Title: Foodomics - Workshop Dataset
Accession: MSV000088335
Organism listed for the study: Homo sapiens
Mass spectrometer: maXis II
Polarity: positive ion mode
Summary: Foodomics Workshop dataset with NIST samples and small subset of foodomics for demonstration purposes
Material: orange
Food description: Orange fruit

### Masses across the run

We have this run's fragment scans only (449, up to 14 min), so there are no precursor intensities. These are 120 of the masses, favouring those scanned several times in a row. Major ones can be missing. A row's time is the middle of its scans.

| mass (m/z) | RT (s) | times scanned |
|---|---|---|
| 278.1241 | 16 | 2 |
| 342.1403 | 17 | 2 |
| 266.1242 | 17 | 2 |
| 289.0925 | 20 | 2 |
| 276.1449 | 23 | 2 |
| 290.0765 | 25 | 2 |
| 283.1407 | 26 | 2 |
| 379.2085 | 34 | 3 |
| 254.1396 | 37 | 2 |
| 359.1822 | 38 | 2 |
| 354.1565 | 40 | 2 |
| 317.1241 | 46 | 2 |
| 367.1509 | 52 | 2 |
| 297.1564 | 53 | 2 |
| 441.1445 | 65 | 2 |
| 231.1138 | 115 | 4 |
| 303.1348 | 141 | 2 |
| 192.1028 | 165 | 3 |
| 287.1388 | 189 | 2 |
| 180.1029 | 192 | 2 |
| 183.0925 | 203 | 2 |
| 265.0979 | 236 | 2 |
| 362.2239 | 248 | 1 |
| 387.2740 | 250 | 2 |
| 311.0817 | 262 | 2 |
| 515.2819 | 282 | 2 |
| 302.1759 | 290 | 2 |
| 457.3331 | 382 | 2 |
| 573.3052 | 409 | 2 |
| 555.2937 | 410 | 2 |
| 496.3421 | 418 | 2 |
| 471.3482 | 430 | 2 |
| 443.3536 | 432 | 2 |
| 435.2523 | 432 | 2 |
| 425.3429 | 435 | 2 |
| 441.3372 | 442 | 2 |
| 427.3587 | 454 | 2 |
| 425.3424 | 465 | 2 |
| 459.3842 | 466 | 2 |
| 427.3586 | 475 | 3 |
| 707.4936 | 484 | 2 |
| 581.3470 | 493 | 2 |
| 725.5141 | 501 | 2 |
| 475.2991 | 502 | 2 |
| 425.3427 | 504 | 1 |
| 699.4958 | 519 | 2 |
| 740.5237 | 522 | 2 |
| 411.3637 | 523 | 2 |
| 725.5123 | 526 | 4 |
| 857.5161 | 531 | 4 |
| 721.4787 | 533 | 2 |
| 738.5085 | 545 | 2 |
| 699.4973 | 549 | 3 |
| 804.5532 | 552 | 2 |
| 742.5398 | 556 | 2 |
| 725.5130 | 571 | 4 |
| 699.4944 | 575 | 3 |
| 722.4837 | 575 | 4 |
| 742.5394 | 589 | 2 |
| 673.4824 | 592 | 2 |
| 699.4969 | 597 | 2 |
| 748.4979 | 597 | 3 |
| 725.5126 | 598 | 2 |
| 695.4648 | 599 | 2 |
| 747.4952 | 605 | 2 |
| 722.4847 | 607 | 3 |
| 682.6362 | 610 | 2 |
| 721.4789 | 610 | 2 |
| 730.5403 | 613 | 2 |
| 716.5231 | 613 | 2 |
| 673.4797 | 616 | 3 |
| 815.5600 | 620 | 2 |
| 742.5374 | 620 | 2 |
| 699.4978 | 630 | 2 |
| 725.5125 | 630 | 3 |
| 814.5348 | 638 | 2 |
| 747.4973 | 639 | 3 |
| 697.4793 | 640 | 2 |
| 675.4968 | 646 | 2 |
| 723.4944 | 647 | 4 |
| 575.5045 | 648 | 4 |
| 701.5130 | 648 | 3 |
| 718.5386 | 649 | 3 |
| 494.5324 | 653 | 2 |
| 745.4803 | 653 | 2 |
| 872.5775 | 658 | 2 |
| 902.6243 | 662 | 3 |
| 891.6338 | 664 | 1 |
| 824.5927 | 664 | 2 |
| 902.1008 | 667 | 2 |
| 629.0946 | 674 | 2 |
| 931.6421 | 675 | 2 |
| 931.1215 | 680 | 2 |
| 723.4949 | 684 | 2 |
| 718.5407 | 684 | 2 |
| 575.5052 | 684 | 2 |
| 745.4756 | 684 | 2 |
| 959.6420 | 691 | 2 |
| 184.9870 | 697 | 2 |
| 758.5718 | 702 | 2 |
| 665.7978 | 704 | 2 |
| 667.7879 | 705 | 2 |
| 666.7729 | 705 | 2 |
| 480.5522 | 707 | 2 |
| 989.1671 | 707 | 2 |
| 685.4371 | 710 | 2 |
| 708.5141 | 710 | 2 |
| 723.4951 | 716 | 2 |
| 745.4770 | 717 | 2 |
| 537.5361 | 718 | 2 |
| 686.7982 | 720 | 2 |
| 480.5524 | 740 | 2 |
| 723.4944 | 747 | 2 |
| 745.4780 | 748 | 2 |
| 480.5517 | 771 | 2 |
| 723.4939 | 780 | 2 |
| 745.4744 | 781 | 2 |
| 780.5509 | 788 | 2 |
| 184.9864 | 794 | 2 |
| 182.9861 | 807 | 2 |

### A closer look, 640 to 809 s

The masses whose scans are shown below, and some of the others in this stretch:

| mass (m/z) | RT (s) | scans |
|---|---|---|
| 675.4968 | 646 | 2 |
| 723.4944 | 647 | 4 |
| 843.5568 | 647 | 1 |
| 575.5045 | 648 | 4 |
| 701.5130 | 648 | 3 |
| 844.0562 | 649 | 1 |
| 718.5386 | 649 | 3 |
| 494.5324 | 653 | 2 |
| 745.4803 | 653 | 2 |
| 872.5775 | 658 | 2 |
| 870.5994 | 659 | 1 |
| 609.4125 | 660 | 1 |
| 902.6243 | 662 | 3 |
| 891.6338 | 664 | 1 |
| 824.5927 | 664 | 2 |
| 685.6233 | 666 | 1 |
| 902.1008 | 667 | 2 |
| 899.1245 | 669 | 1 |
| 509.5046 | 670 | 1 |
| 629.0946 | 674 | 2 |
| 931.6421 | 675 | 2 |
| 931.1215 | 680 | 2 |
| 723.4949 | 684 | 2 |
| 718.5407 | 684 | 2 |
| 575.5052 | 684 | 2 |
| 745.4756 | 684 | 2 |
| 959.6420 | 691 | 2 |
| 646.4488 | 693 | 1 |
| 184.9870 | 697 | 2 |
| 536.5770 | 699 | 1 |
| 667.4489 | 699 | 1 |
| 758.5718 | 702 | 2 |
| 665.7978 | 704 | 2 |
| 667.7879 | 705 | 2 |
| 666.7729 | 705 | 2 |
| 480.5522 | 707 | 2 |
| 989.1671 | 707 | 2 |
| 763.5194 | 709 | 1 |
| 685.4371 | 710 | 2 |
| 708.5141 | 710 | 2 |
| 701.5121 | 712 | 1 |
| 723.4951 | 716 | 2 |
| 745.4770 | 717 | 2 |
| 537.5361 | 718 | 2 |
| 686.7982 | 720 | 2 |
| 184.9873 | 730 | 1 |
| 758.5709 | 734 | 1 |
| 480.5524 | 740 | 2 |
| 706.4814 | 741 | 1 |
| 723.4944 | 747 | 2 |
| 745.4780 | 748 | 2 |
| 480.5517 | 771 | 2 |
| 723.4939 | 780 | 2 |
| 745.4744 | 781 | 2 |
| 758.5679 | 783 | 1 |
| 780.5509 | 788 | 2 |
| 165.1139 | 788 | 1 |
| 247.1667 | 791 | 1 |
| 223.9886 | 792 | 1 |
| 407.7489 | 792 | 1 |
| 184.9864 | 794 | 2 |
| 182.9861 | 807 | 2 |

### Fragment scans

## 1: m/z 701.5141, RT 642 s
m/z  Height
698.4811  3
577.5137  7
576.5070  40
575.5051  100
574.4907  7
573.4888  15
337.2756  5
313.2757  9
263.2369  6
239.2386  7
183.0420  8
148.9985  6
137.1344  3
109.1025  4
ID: Fragments: 575.5051 C37H67O4+, 573.4888 C37H65O4+, 337.2756 C21H37O3+, 313.2757 C19H37O3+, 239.2386 C16H31O+, 183.0420 C5H12O5P+. Ion C39H74O8P+, likely [M+H]+ of C39H73O8P; structure open. (p = 0.99) Likely class: Glycerophospholipids.

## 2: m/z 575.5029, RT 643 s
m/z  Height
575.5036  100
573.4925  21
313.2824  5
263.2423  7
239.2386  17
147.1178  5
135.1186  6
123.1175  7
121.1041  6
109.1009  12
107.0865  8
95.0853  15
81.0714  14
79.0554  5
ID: Fragment formulas: 239.2386 C16H31O+, 109.1009 C8H13+, 95.0853 C7H11+. Tentative composition C37H67O4+. (p = 0.56)

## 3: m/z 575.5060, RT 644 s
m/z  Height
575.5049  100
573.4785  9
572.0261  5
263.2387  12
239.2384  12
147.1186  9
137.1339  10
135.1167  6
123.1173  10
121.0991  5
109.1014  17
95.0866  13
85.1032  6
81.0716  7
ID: Candidate ion formulas, none certain: C37H67O4+, score 0.63. Top candidate: [M+H]+ of C37H66O4. Under C37H67O4+: assigned ions: 263.2387 C18H31O+, 109.1014 C8H13+, 95.0866 C7H11+.

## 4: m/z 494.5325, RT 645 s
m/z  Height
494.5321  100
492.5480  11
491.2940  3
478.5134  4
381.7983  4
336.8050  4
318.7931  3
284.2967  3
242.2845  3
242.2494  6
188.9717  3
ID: Likely inorganic or metal-containing ion. (p = 0.65)

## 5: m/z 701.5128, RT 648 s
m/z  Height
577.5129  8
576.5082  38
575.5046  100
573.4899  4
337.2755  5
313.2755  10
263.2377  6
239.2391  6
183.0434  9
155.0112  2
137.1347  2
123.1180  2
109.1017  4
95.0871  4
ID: Assigned product ions: 575.5046 C37H67O4+, 313.2755 C19H37O3+, 263.2377 C18H31O+, 183.0434 C5H12O5P+. Ion C39H74O8P+, likely [M+H]+ of C39H73O8P; structure open. (p = 1.00) Likely class: Glycerophospholipids.

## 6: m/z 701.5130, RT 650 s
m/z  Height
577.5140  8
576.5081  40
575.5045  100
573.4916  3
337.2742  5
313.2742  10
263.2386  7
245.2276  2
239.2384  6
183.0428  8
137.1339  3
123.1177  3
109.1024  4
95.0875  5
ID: Assigned ions: 575.5045 C37H67O4+, 313.2742 C19H37O3+, 263.2386 C18H31O+, 183.0428 C5H12O5P+. Ion C39H74O8P+, likely [M+H]+ of C39H73O8P; structure open. (p = 1.00) Likely class: Glycerophospholipids.

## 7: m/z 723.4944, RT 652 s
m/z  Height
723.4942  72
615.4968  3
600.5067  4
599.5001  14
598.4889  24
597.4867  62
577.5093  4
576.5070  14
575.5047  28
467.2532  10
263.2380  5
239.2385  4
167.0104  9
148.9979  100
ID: Comes out with scan 1, and the two masses fit one molecule, C39H73O8P, as [M+H]+ there and [M+Na]+ here. Fragments: 263.2380 C18H31O+, 148.9979 C2H7NaO4P+. [M+Na]+ of C39H73O8P; a weak lead is CCCCCC=CCC=CCCCCCCCC(=O)OCC(COP(=O)(O)OCC)OC(=O)CCCCCCCCCCCCCCC or something close to it. (p = 0.53) Likely class: Glycerophospholipids.

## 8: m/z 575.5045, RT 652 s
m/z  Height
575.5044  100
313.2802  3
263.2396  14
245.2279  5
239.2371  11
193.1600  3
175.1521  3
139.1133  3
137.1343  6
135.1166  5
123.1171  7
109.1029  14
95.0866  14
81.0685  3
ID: Tentative composition C37H67O4+.

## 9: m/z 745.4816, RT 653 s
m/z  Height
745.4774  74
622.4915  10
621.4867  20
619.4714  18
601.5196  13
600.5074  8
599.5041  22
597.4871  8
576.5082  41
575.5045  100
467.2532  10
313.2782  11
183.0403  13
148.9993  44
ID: Ion C41H71NaO8P+, likely [M+Na]+ of C41H71O8P; structure open. This ion alone may not settle the call. (p = 0.81)

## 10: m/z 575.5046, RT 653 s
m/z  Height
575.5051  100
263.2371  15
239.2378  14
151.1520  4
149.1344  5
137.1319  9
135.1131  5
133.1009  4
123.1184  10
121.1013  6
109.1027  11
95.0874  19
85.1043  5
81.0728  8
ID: Tentative composition C37H67O4+. This spectrum alone may not be enough to confirm it.

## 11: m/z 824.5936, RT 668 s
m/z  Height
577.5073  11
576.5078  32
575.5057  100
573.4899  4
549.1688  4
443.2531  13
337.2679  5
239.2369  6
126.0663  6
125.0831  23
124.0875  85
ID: Fragments with one fitting formula: 126.0663 C5H8N3O+, 124.0875 C6H10N3+.

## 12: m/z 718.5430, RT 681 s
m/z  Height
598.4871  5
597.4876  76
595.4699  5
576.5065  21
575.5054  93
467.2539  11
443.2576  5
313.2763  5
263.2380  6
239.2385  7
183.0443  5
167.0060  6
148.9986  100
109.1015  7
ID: Fragments: 597.4876 C32H70O7P+, 595.4699 C32H68O7P+, 575.5054 C37H67O4+, 263.2380 C18H31O+, 239.2385 C16H31O+, 109.1015 C8H13+. Composition C39H77NO8P+; not identified further. (p = 0.93) Likely class: Glycerophospholipids.

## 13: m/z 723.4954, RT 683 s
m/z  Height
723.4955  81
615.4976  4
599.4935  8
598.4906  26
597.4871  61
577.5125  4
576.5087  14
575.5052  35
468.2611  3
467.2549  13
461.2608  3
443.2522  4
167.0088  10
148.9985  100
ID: [M+Na]+ of C39H73O8P; a weak lead is CCCCCC=CCC=CCCCCCCCC(=O)OCC(COP(=O)(O)OCC)OC(=O)CCCCCCCCCCCCCCC or something close to it. (p = 0.53) Likely class: Glycerophospholipids.

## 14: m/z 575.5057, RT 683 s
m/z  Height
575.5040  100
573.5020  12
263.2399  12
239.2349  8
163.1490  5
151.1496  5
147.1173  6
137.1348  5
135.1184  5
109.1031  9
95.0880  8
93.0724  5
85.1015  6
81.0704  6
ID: Assigned product ions: 147.1173 C11H15+, 85.1015 C6H13+, 81.0704 C6H9+. Tentative composition C37H67O4+.

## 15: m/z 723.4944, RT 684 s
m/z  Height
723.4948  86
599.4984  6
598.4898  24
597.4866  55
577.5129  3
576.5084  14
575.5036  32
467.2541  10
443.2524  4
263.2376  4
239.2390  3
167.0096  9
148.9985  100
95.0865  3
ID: Assigned product ions: 467.2541 C23H41NaO6P+, 167.0096 C2H9NaO5P+, 148.9985 C2H7NaO4P+. [M+Na]+ of C39H73O8P; a weak lead is CCCCCC=CCC=CCCCCCCCC(=O)OCC(COP(=O)(O)OCC)OC(=O)CCCCCCCCCCCCCCC or something close to it. (p = 0.53) Likely class: Glycerophospholipids.

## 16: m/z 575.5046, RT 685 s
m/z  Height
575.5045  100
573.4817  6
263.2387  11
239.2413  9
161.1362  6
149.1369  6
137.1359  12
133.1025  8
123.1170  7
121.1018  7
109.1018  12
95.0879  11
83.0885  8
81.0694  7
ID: Tentative composition C37H67O4+. This spectrum alone may not be enough to confirm it.

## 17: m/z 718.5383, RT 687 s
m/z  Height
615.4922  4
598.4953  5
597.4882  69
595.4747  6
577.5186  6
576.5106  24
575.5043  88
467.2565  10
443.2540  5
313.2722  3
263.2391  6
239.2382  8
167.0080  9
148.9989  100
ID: Elutes with scan 13, and together they fit one molecule, C39H73O8P, as [M+Na]+ there and [M+NH4]+ here. That would make the ion C39H77NO8P+.

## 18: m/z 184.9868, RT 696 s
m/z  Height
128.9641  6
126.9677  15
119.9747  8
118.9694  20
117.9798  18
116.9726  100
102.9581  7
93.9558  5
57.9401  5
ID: Likely inorganic or metal-containing ion. (p = 0.80)

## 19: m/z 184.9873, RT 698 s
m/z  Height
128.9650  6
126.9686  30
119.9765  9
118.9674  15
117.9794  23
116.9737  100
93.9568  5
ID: Likely inorganic or metal-containing ion. (p = 0.80)

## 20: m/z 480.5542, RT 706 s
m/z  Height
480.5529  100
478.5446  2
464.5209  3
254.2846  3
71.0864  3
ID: Tentative composition C33H70N+. A better scan would help confirm this. (p = 0.85)

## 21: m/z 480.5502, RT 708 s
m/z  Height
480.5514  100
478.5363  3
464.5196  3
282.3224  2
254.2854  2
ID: Assigned ions: 464.5196 C32H66N+, 254.2854 C17H36N+. Tentative composition C33H70N+.

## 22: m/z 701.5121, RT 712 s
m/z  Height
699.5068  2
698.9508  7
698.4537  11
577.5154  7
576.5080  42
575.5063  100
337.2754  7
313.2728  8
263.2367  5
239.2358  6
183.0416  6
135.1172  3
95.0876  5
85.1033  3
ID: [M+H]+ of C39H73O8P; a weak lead is CCCCCC=CCC=CCCCCCCCC(=O)OCC(COP(=O)(O)OCC)OC(=O)CCCCCCCCCCCCCCC or something close to it. (p = 0.52) Likely class: Glycerophospholipids. This ion alone may not settle the call.

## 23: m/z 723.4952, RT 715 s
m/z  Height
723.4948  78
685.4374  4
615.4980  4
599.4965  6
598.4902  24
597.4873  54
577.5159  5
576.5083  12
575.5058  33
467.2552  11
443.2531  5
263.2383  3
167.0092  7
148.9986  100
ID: Comes out with scan 22, and the two masses fit one molecule, C39H73O8P, as [M+H]+ there and [M+Na]+ here. Fragments: 467.2552 C23H41NaO6P+, 148.9986 C2H7NaO4P+. [M+Na]+ of C39H73O8P; a weak lead is CCCCCC=CCC=CCCCCCCCC(=O)OCC(COP(=O)(O)OCC)OC(=O)CCCCCCCCCCCCCCC or something close to it. (p = 0.53) Likely class: Glycerophospholipids.

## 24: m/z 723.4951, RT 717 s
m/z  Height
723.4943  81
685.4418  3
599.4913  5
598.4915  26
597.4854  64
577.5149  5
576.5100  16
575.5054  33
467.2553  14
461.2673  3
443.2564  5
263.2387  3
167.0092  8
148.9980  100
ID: Comes out with scan 22, and the two masses fit one molecule, C39H73O8P, as [M+H]+ there and [M+Na]+ here. Peaks explained: 467.2553 C23H41NaO6P+, 148.9980 C2H7NaO4P+. [M+Na]+ of C39H73O8P; a weak lead is CCCCCC=CCC=CCCCCCCCC(=O)OCC(COP(=O)(O)OCC)OC(=O)CCCCCCCCCCCCCCC or something close to it. (p = 0.53) Likely class: Glycerophospholipids.

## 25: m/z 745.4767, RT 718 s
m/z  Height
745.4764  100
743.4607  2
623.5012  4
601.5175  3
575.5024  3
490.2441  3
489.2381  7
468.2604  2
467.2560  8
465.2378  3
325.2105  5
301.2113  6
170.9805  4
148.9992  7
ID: Candidate ion formulas, none certain: C38H70N2O10P+, score 0.10.

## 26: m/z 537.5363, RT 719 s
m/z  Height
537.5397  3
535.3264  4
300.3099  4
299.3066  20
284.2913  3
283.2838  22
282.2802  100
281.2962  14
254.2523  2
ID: [M+H]+ of C34H68N2O2; a weak lead is N-[2-(hexadecanoylamino)ethyl]hexadecanamide, CCCCCCCCCCCCCCCC(=O)NCCNC(=O)CCCCCCCCCCCCCCC or something close to it. (p = 0.68) Likely class: Fatty Acyls.

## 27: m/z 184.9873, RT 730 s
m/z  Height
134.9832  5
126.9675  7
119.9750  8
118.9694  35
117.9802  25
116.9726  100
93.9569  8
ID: Likely inorganic or metal-containing ion. (p = 0.80)

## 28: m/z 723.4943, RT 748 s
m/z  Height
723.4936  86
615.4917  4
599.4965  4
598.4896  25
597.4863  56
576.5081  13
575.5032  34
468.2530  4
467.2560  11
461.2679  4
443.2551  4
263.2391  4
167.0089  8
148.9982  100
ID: Fragments: 575.5032 C35H68NaO4+, 148.9982 C2H7NaO4P+. [M+Na]+ of C39H73O8P; a weak lead is CCCCCC=CCC=CCCCCCCCC(=O)OCC(COP(=O)(O)OCC)OC(=O)CCCCCCCCCCCCCCC or something close to it. (p = 0.53) Likely class: Glycerophospholipids.

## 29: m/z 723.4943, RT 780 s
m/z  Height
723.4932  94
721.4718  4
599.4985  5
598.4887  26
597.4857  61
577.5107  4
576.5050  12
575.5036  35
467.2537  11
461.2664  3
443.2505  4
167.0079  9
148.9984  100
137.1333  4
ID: Fragments: 467.2537 C23H41NaO6P+, 148.9984 C2H7NaO4P+. [M+Na]+ of C39H73O8P; a weak lead is CCCCCC=CCC=CCCCCCCCC(=O)OCC(COP(=O)(O)OCC)OC(=O)CCCCCCCCCCCCCCC or something close to it. (p = 0.53) Likely class: Glycerophospholipids.

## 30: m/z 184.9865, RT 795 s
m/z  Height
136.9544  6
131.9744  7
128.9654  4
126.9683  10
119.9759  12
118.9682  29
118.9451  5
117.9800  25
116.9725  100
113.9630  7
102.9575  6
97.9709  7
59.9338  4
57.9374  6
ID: Likely inorganic or metal-containing ion. (p = 0.80)

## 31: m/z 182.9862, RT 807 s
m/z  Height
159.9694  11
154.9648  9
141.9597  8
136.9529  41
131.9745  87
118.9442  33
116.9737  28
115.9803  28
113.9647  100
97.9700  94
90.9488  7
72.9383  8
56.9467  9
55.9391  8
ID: Likely inorganic or metal-containing ion. (p = 0.80)

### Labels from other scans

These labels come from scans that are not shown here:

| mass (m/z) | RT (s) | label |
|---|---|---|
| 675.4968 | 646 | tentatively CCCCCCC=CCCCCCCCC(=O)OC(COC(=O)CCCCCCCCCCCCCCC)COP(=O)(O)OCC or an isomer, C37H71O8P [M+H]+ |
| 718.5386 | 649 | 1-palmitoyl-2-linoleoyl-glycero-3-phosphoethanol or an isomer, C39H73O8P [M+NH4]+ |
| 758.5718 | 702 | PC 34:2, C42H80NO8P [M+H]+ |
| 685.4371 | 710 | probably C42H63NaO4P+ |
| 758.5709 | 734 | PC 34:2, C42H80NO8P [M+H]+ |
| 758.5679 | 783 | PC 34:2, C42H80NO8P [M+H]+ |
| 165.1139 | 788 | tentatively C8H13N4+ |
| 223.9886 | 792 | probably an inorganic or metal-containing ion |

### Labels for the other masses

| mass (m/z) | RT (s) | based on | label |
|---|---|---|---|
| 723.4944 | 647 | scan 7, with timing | tentatively CCCCCC=CCC=CCCCCCCCC(=O)OCC(COP(=O)(O)OCC)OC(=O)CCCCCCCCCCCCCCC or an isomer, C39H73O8P [M+Na]+, though it may just be [M+Na]+ of the molecule that gives 718.5386 (C39H73O8P) |
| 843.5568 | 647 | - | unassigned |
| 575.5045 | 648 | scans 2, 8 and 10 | tentatively C37H67O4+ |
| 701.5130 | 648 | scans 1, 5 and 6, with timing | probably [M+H]+ of the molecule that gives 718.5386 (C39H73O8P) |
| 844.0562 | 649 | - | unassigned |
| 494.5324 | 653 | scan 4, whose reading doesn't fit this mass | unassigned |
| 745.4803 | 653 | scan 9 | probably C41H71O8P [M+Na]+ |
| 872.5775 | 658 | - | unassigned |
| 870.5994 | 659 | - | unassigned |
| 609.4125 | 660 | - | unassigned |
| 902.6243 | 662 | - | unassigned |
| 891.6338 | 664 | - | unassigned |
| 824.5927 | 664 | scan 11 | unassigned |
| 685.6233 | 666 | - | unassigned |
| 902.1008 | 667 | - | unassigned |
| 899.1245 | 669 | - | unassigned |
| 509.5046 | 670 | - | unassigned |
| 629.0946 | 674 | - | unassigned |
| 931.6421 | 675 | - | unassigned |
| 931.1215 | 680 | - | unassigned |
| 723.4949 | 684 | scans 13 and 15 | tentatively CCCCCC=CCC=CCCCCCCCC(=O)OCC(COP(=O)(O)OCC)OC(=O)CCCCCCCCCCCCCCC or an isomer, C39H73O8P [M+Na]+ |
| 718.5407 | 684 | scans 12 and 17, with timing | probably [M+NH4]+ of the molecule that gives 723.4949 (C39H73O8P) |
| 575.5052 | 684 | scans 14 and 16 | tentatively C37H67O4+ |
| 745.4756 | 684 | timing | probably [M+2Na-H]+ of the molecule that gives 723.4949 (C39H73O8P) |
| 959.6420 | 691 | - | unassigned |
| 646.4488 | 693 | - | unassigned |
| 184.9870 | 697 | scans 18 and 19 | probably an inorganic or metal-containing ion |
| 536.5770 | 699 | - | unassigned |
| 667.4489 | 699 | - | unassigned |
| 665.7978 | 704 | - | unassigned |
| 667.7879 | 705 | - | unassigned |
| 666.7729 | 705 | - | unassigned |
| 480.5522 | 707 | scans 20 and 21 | tentatively C33H70N+ |
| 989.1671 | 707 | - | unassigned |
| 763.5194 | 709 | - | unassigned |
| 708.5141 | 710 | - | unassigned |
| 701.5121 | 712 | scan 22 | tentatively CCCCCC=CCC=CCCCCCCCC(=O)OCC(COP(=O)(O)OCC)OC(=O)CCCCCCCCCCCCCCC or an isomer, C39H73O8P [M+H]+ |
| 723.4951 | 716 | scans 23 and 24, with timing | probably [M+Na]+ of the molecule that gives 701.5121 (C39H73O8P) |
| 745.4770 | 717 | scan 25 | unassigned |
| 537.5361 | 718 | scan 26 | tentatively N-[2-(hexadecanoylamino)ethyl]hexadecanamide or an isomer, C34H68N2O2 [M+H]+, usually a lab contaminant |
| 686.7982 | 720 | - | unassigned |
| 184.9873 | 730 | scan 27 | probably an inorganic or metal-containing ion |
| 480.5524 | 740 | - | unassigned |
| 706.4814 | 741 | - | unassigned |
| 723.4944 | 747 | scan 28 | tentatively CCCCCC=CCC=CCCCCCCCC(=O)OCC(COP(=O)(O)OCC)OC(=O)CCCCCCCCCCCCCCC or an isomer, C39H73O8P [M+Na]+ |
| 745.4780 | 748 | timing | probably [M+2Na-H]+ of the molecule that gives 723.4944 (C39H73O8P) |
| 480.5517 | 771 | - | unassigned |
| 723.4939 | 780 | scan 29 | tentatively CCCCCC=CCC=CCCCCCCCC(=O)OCC(COP(=O)(O)OCC)OC(=O)CCCCCCCCCCCCCCC or an isomer, C39H73O8P [M+Na]+ |
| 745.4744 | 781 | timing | probably [M+2Na-H]+ of the molecule that gives 723.4939 (C39H73O8P) |
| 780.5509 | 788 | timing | probably [M+Na]+ of the molecule that gives 758.5679 (PC 34:2) |
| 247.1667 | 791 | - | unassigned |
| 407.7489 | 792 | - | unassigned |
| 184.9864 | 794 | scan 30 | probably an inorganic or metal-containing ion |
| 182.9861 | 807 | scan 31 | probably an inorganic or metal-containing ion |

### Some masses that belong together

- At 649 s, 2 masses probably come from one molecule, 1-palmitoyl-2-linoleoyl-glycero-3-phosphoethanol or an isomer (C39H73O8P): 718.5386 [M+NH4]+ and 701.5130 [M+H]+.
- At 684 s, 3 masses probably come from one molecule, tentatively CCCCCC=CCC=CCCCCCCCC(=O)OCC(COP(=O)(O)OCC)OC(=O)CCCCCCCCCCCCCCC or an isomer (C39H73O8P): 723.4949 [M+Na]+, 718.5407 [M+NH4]+ and 745.4756 [M+2Na-H]+.
- At 712 s, 2 masses probably come from one molecule, tentatively CCCCCC=CCC=CCCCCCCCC(=O)OCC(COP(=O)(O)OCC)OC(=O)CCCCCCCCCCCCCCC or an isomer (C39H73O8P): 701.5121 [M+H]+ and 723.4951 [M+Na]+.
- At 747 s, 2 masses probably come from one molecule, tentatively CCCCCC=CCC=CCCCCCCCC(=O)OCC(COP(=O)(O)OCC)OC(=O)CCCCCCCCCCCCCCC or an isomer (C39H73O8P): 723.4944 [M+Na]+ and 745.4780 [M+2Na-H]+.
- At 780 s, 2 masses probably come from one molecule, tentatively CCCCCC=CCC=CCCCCCCCC(=O)OCC(COP(=O)(O)OCC)OC(=O)CCCCCCCCCCCCCCC or an isomer (C39H73O8P): 723.4939 [M+Na]+ and 745.4744 [M+2Na-H]+.
- At 783 s, 2 masses probably come from one molecule, PC 34:2 (C42H80NO8P): 758.5679 [M+H]+ and 780.5509 [M+Na]+.